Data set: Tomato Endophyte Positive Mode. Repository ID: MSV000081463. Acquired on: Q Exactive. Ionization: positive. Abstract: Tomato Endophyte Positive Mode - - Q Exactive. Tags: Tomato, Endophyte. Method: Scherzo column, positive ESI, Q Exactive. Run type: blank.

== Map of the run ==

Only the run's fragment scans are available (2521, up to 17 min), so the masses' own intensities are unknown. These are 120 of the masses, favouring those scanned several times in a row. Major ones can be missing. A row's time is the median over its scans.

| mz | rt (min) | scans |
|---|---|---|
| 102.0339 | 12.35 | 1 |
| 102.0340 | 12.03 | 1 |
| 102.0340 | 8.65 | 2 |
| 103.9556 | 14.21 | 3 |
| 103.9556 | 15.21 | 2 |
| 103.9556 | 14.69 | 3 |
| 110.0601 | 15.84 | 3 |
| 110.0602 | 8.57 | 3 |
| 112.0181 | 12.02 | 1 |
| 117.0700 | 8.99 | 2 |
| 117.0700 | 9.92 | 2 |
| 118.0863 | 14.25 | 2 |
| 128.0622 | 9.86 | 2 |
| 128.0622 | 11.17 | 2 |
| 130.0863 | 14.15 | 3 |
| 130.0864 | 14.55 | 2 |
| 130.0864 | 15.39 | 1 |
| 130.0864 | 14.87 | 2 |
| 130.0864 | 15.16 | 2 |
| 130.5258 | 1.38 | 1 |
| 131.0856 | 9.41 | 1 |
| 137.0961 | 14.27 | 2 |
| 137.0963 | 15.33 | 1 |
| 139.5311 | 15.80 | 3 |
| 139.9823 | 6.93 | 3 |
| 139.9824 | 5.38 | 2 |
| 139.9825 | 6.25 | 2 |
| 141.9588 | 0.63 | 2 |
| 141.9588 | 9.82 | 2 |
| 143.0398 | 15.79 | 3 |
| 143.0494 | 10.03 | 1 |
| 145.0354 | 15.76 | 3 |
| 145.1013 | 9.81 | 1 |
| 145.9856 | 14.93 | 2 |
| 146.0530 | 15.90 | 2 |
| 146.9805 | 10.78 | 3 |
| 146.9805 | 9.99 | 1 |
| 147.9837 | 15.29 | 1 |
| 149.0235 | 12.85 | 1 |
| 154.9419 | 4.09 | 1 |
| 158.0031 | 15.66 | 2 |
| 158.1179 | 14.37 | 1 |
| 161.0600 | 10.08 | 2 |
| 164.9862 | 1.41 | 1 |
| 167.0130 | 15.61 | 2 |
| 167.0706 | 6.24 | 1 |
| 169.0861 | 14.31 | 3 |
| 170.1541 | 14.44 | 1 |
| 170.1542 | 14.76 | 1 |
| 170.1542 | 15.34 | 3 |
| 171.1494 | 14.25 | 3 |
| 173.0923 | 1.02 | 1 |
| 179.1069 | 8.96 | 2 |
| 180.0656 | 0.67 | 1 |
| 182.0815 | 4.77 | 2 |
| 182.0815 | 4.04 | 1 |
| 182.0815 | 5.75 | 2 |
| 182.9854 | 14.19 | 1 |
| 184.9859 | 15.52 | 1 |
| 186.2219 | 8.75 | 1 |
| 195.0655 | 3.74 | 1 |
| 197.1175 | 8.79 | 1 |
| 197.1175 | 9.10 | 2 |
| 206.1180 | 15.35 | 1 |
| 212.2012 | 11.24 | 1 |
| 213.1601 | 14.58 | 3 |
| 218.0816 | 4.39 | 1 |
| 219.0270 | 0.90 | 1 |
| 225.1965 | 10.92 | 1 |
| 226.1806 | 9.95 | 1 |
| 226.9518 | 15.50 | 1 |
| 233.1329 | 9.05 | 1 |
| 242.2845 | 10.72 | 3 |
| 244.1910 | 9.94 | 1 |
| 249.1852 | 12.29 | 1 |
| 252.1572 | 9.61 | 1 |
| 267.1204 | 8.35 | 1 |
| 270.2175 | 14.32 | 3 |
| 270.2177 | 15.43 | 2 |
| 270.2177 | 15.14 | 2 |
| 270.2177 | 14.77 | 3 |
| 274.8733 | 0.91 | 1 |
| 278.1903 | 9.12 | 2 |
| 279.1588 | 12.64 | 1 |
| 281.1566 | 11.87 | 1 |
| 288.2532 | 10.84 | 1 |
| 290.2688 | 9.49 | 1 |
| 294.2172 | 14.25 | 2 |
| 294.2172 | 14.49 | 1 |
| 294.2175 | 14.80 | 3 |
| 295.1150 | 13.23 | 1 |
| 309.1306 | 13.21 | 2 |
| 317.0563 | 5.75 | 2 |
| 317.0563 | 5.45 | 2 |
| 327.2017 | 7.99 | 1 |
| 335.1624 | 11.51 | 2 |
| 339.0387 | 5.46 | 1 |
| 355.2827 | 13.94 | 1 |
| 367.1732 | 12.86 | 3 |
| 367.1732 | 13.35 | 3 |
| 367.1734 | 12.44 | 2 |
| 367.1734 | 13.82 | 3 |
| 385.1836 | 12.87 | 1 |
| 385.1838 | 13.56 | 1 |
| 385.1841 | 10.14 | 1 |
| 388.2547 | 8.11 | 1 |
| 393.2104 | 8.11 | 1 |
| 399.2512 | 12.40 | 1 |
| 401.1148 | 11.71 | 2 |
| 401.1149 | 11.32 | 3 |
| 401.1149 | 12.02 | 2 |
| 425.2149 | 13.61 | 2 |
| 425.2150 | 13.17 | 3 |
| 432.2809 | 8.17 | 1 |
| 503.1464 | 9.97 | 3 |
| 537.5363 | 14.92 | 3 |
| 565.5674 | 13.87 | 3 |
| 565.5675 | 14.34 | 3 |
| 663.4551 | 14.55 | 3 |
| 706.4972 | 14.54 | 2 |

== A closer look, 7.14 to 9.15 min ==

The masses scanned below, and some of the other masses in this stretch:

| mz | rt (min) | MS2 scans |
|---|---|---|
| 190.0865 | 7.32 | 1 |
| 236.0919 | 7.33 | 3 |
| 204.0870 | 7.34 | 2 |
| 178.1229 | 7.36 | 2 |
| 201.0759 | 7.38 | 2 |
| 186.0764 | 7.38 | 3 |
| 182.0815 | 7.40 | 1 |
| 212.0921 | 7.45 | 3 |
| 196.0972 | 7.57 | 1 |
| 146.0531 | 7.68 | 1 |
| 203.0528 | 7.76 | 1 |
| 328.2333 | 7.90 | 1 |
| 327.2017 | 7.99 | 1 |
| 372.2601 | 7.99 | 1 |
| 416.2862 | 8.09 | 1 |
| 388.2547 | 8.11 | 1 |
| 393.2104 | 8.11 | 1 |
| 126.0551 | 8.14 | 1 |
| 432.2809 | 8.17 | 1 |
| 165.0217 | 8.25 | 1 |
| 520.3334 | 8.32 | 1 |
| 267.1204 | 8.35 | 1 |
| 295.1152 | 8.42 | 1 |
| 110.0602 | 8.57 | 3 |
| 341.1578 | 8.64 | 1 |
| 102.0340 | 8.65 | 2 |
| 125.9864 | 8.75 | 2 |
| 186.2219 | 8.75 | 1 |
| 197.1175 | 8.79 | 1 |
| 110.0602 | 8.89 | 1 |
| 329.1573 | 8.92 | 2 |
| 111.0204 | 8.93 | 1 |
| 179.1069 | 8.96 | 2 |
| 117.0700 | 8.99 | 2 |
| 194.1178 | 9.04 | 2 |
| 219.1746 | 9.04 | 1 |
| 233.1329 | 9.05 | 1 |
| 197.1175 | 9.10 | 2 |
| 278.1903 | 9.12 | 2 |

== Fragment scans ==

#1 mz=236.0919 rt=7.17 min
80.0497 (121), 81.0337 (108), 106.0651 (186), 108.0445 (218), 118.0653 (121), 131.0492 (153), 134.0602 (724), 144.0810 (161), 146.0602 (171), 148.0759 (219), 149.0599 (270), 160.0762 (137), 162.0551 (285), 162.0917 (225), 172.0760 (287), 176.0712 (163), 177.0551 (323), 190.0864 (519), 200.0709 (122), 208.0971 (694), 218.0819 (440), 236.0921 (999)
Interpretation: The ion is C12H14NO4+. Estimated probability 0.99.
Fragment ions: 236.0921 = precursor; 218.0819 = C12H12NO3+; 208.0971 = C11H14NO3+; 200.0709 = C12H10NO2+; 190.0864 = C11H12NO2+; 177.0551 = C10H9O3+; 176.0712 = C10H10NO2+; 172.0760 = C11H10NO+; 162.0917 = C10H12NO+; 162.0551 = C9H8NO2+; 160.0762 = C10H10NO+; 149.0599 = C9H9O2+; 148.0759 = C9H10NO+; 146.0602 = C9H8NO+; 144.0810 = C10H10N+; 134.0602 = C8H8NO+; 131.0492 = C9H7O+; 118.0653 = C8H8N+; 108.0445 = C6H6NO+; 106.0651 = C7H8N+; 81.0337 = C5H5O+; 80.0497 = C5H6N+

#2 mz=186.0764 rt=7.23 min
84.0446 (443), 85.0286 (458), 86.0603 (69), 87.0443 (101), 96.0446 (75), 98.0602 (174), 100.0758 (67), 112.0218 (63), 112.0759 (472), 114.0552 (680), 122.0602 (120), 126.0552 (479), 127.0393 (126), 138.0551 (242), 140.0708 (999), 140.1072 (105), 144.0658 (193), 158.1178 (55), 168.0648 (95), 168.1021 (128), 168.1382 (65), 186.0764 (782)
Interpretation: The ion is C8H12NO4+. Estimated probability 0.99.
Fragment ions: 186.0764 = precursor; 168.0648 = C8H10NO3+; 144.0658 = C6H10NO3+; 140.0708 = C7H10NO2+; 138.0551 = C7H8NO2+; 127.0393 = C6H7O3+; 126.0552 = C6H8NO2+; 122.0602 = C7H8NO+; 114.0552 = C5H8NO2+; 112.0759 = C6H10NO+; 100.0758 = C5H10NO+; 98.0602 = C5H8NO+; 96.0446 = C5H6NO+; 87.0443 = C4H7O2+; 86.0603 = C4H8NO+; 85.0286 = C4H5O2+; 84.0446 = C4H6NO+

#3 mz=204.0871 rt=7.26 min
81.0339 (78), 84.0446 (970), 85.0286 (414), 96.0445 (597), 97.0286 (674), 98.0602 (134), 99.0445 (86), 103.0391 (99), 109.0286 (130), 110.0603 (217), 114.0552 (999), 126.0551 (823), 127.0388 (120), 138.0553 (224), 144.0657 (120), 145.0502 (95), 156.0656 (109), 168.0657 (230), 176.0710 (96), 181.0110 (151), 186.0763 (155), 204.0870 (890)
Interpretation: The ion is C8H14NO5+. Estimated probability 1.00. Likely class: Organooxygen compounds.
Chance of each structure: CC1=NC2C(O1)OC(CO)C(O)C2O as [M+H]+ (20%); N-acetylglucosamine, CC(=O)NC1C(O)OC(CO)C(O)C1O as [M+H-H2O]+ (5%); other (75%)
Fragment ions: 204.0870 = precursor; 186.0763 = C8H12NO4+; 168.0657 = C8H10NO3+; 156.0656 = C7H10NO3+; 145.0502 = C6H9O4+; 144.0657 = C6H10NO3+; 138.0553 = C7H8NO2+; 127.0388 = C6H7O3+; 126.0551 = C6H8NO2+; 114.0552 = C5H8NO2+; 110.0603 = C6H8NO+; 109.0286 = C6H5O2+; 103.0391 = C4H7O3+; 99.0445 = C5H7O2+; 98.0602 = C5H8NO+; 97.0286 = C5H5O2+; 96.0445 = C5H6NO+; 85.0286 = C4H5O2+; 84.0446 = C4H6NO+; 81.0339 = C5H5O+

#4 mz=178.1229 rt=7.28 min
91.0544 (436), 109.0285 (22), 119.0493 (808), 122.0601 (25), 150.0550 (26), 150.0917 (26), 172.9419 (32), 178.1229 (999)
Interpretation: The ion is C11H16NO+. Estimated probability 1.00.
Fragment ions: 178.1229 = precursor; 119.0493 = C8H7O+; 91.0544 = C7H7+

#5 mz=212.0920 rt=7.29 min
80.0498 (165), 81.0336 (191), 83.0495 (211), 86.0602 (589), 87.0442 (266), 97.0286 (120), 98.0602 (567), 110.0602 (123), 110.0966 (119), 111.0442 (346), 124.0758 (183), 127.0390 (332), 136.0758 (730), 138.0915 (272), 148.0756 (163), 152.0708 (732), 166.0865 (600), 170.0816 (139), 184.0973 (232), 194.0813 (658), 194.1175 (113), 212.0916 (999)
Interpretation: The ion is C10H14NO4+. Estimated probability 0.99.
Fragment ions: 212.0916 = precursor; 194.0813 = C10H12NO3+; 184.0973 = C9H14NO3+; 170.0816 = C8H12NO3+; 166.0865 = C9H12NO2+; 152.0708 = C8H10NO2+; 148.0756 = C9H10NO+; 138.0915 = C8H12NO+; 136.0758 = C8H10NO+; 127.0390 = C6H7O3+; 124.0758 = C7H10NO+; 111.0442 = C6H7O2+; 110.0966 = C7H12N+; 110.0602 = C6H8NO+; 98.0602 = C5H8NO+; 97.0286 = C5H5O2+; 87.0442 = C4H7O2+; 86.0602 = C4H8NO+; 83.0495 = C5H7O+; 81.0336 = C5H5O+; 80.0498 = C5H6N+

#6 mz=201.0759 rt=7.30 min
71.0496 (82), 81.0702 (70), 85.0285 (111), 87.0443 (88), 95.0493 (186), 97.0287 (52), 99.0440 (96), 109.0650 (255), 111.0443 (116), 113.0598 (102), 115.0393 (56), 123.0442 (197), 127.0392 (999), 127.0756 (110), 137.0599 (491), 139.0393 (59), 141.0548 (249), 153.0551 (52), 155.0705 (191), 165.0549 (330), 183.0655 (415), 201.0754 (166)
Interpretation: The ion is C9H13O5+. Estimated probability 0.99.
Fragment ions: 201.0754 = precursor; 183.0655 = C9H11O4+; 165.0549 = C9H9O3+; 155.0705 = C8H11O3+; 153.0551 = C8H9O3+; 141.0548 = C7H9O3+; 139.0393 = C7H7O3+; 137.0599 = C8H9O2+; 127.0756 = C7H11O2+; 127.0392 = C6H7O3+; 123.0442 = C7H7O2+; 115.0393 = C5H7O3+; 113.0598 = C6H9O2+; 111.0443 = C6H7O2+; 109.0650 = C7H9O+; 99.0440 = C5H7O2+; 97.0287 = C5H5O2+; 95.0493 = C6H7O+; 87.0443 = C4H7O2+; 85.0285 = C4H5O2+; 81.0702 = C6H9+; 71.0496 = C4H7O+

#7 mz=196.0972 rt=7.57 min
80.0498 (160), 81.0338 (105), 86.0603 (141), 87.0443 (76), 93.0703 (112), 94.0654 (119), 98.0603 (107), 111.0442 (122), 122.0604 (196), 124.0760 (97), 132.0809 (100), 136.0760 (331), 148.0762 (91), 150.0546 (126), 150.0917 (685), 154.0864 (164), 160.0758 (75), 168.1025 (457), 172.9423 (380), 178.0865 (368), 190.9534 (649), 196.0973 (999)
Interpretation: The ion is C10H14NO3+. Estimated probability 1.00.
Chance of each structure for C10H15NO4 [M+H-H2O]+: 4-[[5-(hydroxymethyl)furan-2-yl]methylamino]butanoic acid, O=C(O)CCCNCc1ccc(CO)o1 (12%); other (88%)
Fragment ions: 196.0973 = precursor; 178.0865 = C10H12NO2+; 168.1025 = C9H14NO2+; 160.0758 = C10H10NO+; 154.0864 = C8H12NO2+; 150.0917 = C9H12NO+; 150.0546 = C8H8NO2+; 148.0762 = C9H10NO+; 136.0760 = C8H10NO+; 132.0809 = C9H10N+; 124.0760 = C7H10NO+; 122.0604 = C7H8NO+; 111.0442 = C6H7O2+; 98.0603 = C5H8NO+; 94.0654 = C6H8N+; 93.0703 = C7H9+; 87.0443 = C4H7O2+; 86.0603 = C4H8NO+; 81.0338 = C5H5O+; 80.0498 = C5H6N+

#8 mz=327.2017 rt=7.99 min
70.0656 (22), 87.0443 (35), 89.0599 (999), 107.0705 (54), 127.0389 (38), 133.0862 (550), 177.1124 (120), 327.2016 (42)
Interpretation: The ion is C14H31O8+. Estimated probability 1.00. Likely class: Organooxygen compounds.
Fragment ions: 327.2016 = precursor; 177.1124 = C8H17O4+; 133.0862 = C6H13O3+; 107.0705 = C4H11O3+; 89.0599 = C4H9O2+

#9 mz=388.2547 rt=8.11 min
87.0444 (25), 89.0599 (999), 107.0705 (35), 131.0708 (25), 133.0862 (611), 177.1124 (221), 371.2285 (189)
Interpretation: [M+NH4]+ of C16H34O9, probably Octaethylene glycol, OCCOCCOCCOCCOCCOCCOCCOCCO. Estimated probability 0.90. Likely class: Organooxygen compounds.
Chance of each structure for C16H34O9 [M+NH4]+: Octaethylene glycol, OCCOCCOCCOCCOCCOCCOCCOCCO (90%); other (10%)
Fragment ions: 371.2285 = C16H35O9+; 177.1124 = C8H17O4+ (*CCOCCOCCOCCO); 133.0862 = C6H13O3+ (*CCOCCOCCO); 89.0599 = C4H9O2+ (*CCOCCO)

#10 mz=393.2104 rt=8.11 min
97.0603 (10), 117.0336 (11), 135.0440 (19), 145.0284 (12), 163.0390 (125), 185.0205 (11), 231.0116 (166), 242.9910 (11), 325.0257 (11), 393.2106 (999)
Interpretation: Appears at about the same time as scan 9, and together they fit one molecule, C16H34O9, as [M+NH4]+ there and [M+Na]+ here. The ion is then C16H34NaO9+.

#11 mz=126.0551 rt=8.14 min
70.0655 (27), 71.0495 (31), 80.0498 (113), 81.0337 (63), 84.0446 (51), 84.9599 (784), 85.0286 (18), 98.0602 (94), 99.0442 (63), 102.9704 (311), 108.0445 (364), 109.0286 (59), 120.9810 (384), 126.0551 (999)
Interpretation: Ion C6H8NO2+, likely [M+H]+ of C6H7NO2; structure open. Some main peaks are unassigned, so the spectrum may be mixed.

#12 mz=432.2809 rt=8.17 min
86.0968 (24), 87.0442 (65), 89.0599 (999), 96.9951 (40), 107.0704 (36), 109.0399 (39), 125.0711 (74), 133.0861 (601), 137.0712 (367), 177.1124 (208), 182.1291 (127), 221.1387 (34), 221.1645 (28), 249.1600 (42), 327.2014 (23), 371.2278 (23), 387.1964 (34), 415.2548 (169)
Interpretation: [M+NH4]+ of C18H38O10, probably Nonaethylene glycol, OCCOCCOCCOCCOCCOCCOCCOCCOCCO. Estimated probability 0.85. Likely class: Organooxygen compounds.
Chance of each structure for C18H38O10 [M+NH4]+: Nonaethylene glycol, OCCOCCOCCOCCOCCOCCOCCOCCOCCO (85%); other (15%)
Fragment ions: 415.2548 = C18H39O10+; 177.1124 = C8H17O4+ (*CCOCCOCCOCCO); 133.0861 = C6H13O3+ (*CCOCCOCCO); 89.0599 = C4H9O2+ (*CCOCCO); 87.0442 = C4H7O2+

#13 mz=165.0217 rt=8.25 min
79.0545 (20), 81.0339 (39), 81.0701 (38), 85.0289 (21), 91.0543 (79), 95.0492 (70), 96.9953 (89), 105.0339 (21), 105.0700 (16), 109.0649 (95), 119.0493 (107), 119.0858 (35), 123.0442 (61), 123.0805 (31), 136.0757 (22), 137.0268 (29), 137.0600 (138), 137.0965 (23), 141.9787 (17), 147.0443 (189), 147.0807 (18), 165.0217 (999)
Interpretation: Losses from the precursor: CO to 137.0268. Fragments with one fitting formula: 85.0289 C4H5O2+. No confident formula. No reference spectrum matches.

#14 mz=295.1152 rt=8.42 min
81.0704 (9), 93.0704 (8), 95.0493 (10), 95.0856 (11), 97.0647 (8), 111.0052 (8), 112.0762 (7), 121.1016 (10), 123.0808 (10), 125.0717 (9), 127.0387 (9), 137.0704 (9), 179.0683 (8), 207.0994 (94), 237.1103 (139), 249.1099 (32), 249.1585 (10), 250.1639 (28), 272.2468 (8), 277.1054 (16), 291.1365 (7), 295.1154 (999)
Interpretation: Best ion formula, uncertain: C13H20NaO6+. This scan alone may not settle the call. Estimated probability 0.75.
Fragment ions: 295.1154 = precursor; 277.1054 = C13H18NaO5+; 249.1099 = C12H18NaO4+; 237.1103 = C11H18NaO4+; 207.0994 = C10H16NaO3+; 179.0683 = C8H12NaO3+; 127.0387 = C6H7O3+; 123.0808 = C8H11O+; 121.1016 = C9H13+; 111.0052 = C3H4NaO3+; 97.0647 = C6H9O+; 95.0856 = C7H11+; 95.0493 = C6H7O+; 93.0704 = C7H9+; 81.0704 = C6H9+

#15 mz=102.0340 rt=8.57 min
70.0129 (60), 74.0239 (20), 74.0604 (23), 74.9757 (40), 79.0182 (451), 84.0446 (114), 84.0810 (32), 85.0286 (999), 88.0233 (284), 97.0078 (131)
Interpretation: No confident formula. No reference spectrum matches.

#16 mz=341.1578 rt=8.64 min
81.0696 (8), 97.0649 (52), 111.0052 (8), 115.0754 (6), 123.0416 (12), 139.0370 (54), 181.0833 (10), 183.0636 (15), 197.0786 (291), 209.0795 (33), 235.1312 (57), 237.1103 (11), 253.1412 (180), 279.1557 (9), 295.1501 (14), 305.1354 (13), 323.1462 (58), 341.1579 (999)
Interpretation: Best ion formula, uncertain: C15H26NaO7+. Estimated probability 0.72.
Fragment ions: 341.1579 = precursor; 323.1462 = C15H24NaO6+; 253.1412 = C12H22NaO4+; 235.1312 = C12H20NaO3+; 209.0795 = C9H14NaO4+; 197.0786 = C8H14NaO4+; 183.0636 = C7H12NaO4+; 139.0370 = C5H8NaO3+; 123.0416 = C5H8NaO2+; 97.0649 = C6H9O+

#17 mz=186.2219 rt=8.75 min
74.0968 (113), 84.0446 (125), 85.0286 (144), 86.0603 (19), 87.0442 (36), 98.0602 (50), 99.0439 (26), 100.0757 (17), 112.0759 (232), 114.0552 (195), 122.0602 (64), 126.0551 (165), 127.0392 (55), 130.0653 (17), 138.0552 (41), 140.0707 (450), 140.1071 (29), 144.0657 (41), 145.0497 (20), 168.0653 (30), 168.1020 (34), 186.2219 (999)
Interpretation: Best ion formula, uncertain: C12H28N+.

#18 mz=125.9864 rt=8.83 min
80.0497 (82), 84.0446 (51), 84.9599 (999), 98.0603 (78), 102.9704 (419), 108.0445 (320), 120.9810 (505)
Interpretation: Probably not a sample metabolite as such: calcium adduct ion, CaC3H4NO2+. Estimated probability 0.65.

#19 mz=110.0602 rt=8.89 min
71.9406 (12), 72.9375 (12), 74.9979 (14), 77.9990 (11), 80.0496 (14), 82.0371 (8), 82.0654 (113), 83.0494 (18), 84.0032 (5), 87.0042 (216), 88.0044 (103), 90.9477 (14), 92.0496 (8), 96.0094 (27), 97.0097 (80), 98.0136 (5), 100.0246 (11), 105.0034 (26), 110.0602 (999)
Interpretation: The ion is C6H8NO+. Another ion of the same compound would help confirm this.

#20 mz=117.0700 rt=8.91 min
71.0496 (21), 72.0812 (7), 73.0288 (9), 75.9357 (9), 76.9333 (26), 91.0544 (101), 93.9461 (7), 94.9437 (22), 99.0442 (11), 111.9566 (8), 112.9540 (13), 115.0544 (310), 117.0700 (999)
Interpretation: The ion is C9H9+.

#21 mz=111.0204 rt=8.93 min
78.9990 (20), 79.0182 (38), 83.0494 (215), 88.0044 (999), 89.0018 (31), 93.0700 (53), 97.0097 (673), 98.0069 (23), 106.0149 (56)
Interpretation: No confident formula. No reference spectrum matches.

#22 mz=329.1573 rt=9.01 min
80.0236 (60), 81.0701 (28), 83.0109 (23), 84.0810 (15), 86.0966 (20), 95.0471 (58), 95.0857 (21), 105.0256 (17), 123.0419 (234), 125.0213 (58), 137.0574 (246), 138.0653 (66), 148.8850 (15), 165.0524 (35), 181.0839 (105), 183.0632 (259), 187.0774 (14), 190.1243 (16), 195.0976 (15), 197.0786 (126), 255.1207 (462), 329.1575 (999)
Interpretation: Ion C14H26NaO7+, likely [M+Na]+ of C14H26O7; structure open. Estimated probability 0.82.
Fragment ions: 329.1575 = precursor; 255.1207 = C11H20NaO5+; 197.0786 = C8H14NaO4+; 183.0632 = C7H12NaO4+; 181.0839 = C8H14NaO3+; 165.0524 = C7H10NaO3+; 137.0574 = C6H10NaO2+; 125.0213 = C4H6NaO3+; 123.0419 = C5H8NaO2+; 95.0857 = C7H11+; 95.0471 = C4H8NaO+; 83.0109 = C2H4NaO2+; 81.0701 = C6H9+

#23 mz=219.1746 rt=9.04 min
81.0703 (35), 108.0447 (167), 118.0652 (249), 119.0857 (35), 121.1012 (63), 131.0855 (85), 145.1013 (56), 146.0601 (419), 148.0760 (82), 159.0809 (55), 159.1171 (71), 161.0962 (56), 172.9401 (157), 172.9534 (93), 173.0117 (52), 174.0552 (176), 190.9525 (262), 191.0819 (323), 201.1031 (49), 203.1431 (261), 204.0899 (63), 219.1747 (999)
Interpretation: Ion C15H23O+, likely [M+H]+ of C15H22O; structure open. Some main peaks are unassigned, so the spectrum may be mixed.

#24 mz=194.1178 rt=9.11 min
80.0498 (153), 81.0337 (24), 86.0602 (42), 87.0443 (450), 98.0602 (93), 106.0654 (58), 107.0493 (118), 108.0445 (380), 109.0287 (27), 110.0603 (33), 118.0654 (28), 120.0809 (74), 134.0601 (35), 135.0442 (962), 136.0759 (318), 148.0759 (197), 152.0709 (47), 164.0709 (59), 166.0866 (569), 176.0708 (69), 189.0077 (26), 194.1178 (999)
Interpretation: Ion C11H16NO2+, likely [M+H]+ of C11H15NO2; structure open. Estimated probability 0.85.
Chance of each structure: isoproterenol, CC(C)NCC(O)c1ccc(O)c(O)c1 as [M+H-H2O]+ (5%); 2-phenyl-2-(propylamino)acetic acid, CCCNC(C(=O)O)c1ccccc1 as [M+H]+ (5%); 2-phenyl-2-(propan-2-ylamino)acetic acid, CC(C)NC(C(=O)O)c1ccccc1 as [M+H]+ (3%); other (87%)
Fragment ions: 194.1178 = precursor; 166.0866 = C9H12NO2+; 164.0709 = C9H10NO2+; 152.0709 = C8H10NO2+; 148.0759 = C9H10NO+; 136.0759 = C8H10NO+; 135.0442 = C8H7O2+; 120.0809 = C8H10N+; 108.0445 = C6H6NO+; 107.0493 = C7H7O+; 106.0654 = C7H8N+; 98.0602 = C5H8NO+; 87.0443 = C4H7O2+; 86.0602 = C4H8NO+; 80.0498 = C5H6N+

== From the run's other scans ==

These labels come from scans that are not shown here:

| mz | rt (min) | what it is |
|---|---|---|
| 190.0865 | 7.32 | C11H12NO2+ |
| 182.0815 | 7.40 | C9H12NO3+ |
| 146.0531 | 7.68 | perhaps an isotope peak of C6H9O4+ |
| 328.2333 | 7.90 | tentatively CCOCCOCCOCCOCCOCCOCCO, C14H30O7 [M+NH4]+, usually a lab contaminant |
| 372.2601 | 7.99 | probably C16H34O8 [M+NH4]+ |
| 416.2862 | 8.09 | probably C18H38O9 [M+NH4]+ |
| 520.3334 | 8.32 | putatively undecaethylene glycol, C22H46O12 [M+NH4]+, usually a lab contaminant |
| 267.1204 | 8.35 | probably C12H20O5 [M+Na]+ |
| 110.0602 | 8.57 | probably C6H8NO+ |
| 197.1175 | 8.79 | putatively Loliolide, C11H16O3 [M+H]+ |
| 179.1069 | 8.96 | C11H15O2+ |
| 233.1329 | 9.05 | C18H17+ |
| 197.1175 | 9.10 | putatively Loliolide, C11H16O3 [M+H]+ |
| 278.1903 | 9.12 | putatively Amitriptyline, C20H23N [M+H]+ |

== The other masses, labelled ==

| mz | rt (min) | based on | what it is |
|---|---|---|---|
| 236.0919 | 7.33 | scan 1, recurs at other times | C12H14NO4+ (perhaps background, or a peak's tail) |
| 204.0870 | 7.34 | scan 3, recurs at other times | C8H14NO5+ (perhaps background, or a peak's tail) |
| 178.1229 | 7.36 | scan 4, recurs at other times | C11H16NO+ (perhaps background, or a peak's tail) |
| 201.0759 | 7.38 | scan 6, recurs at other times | C9H13O5+ (perhaps background, or a peak's tail) |
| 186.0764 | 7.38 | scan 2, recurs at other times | C8H12NO4+ (perhaps background, or a peak's tail) |
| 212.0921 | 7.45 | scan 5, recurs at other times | C10H14NO4+ (perhaps background, or a peak's tail) |
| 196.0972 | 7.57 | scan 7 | C10H14NO3+ |
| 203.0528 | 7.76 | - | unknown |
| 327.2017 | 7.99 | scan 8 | C14H31O8+ |
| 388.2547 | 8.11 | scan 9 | likely Octaethylene glycol, C16H34O9 [M+NH4]+, usually a lab contaminant |
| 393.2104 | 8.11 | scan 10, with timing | probably [M+Na]+ of the molecule that gives 388.2547 (likely Octaethylene glycol), usually a lab contaminant |
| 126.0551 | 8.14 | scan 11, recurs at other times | probably C6H7NO2 [M+H]+ (the spectrum may be mixed) (perhaps background, or a peak's tail) |
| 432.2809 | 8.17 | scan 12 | likely Nonaethylene glycol, C18H38O10 [M+NH4]+, usually a lab contaminant |
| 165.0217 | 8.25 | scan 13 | unknown |
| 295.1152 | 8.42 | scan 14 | tentatively C13H20NaO6+ |
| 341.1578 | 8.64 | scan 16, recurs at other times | tentatively C15H26NaO7+ (perhaps background, or a peak's tail) |
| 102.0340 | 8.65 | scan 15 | unknown |
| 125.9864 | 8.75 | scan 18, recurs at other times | probably a calcium adduct ion (perhaps background, or a peak's tail) |
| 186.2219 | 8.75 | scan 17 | tentatively C12H28N+ |
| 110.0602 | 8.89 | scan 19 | probably C6H8NO+ |
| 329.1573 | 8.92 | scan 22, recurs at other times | probably C14H26O7 [M+Na]+ (perhaps background, or a peak's tail) |
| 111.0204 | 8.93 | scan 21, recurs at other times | unknown (perhaps background, or a peak's tail) |
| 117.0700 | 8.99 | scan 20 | probably C9H9+ |
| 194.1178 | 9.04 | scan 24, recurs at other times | probably C11H15NO2 [M+H]+ (perhaps background, or a peak's tail) |
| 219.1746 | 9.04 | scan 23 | probably C15H22O [M+H]+ (the spectrum may be mixed) |

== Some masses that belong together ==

- At 8.11 min, 2 masses probably come from one molecule, likely Octaethylene glycol (C16H34O9), usually a lab contaminant: 388.2547 [M+NH4]+ and 393.2104 [M+Na]+.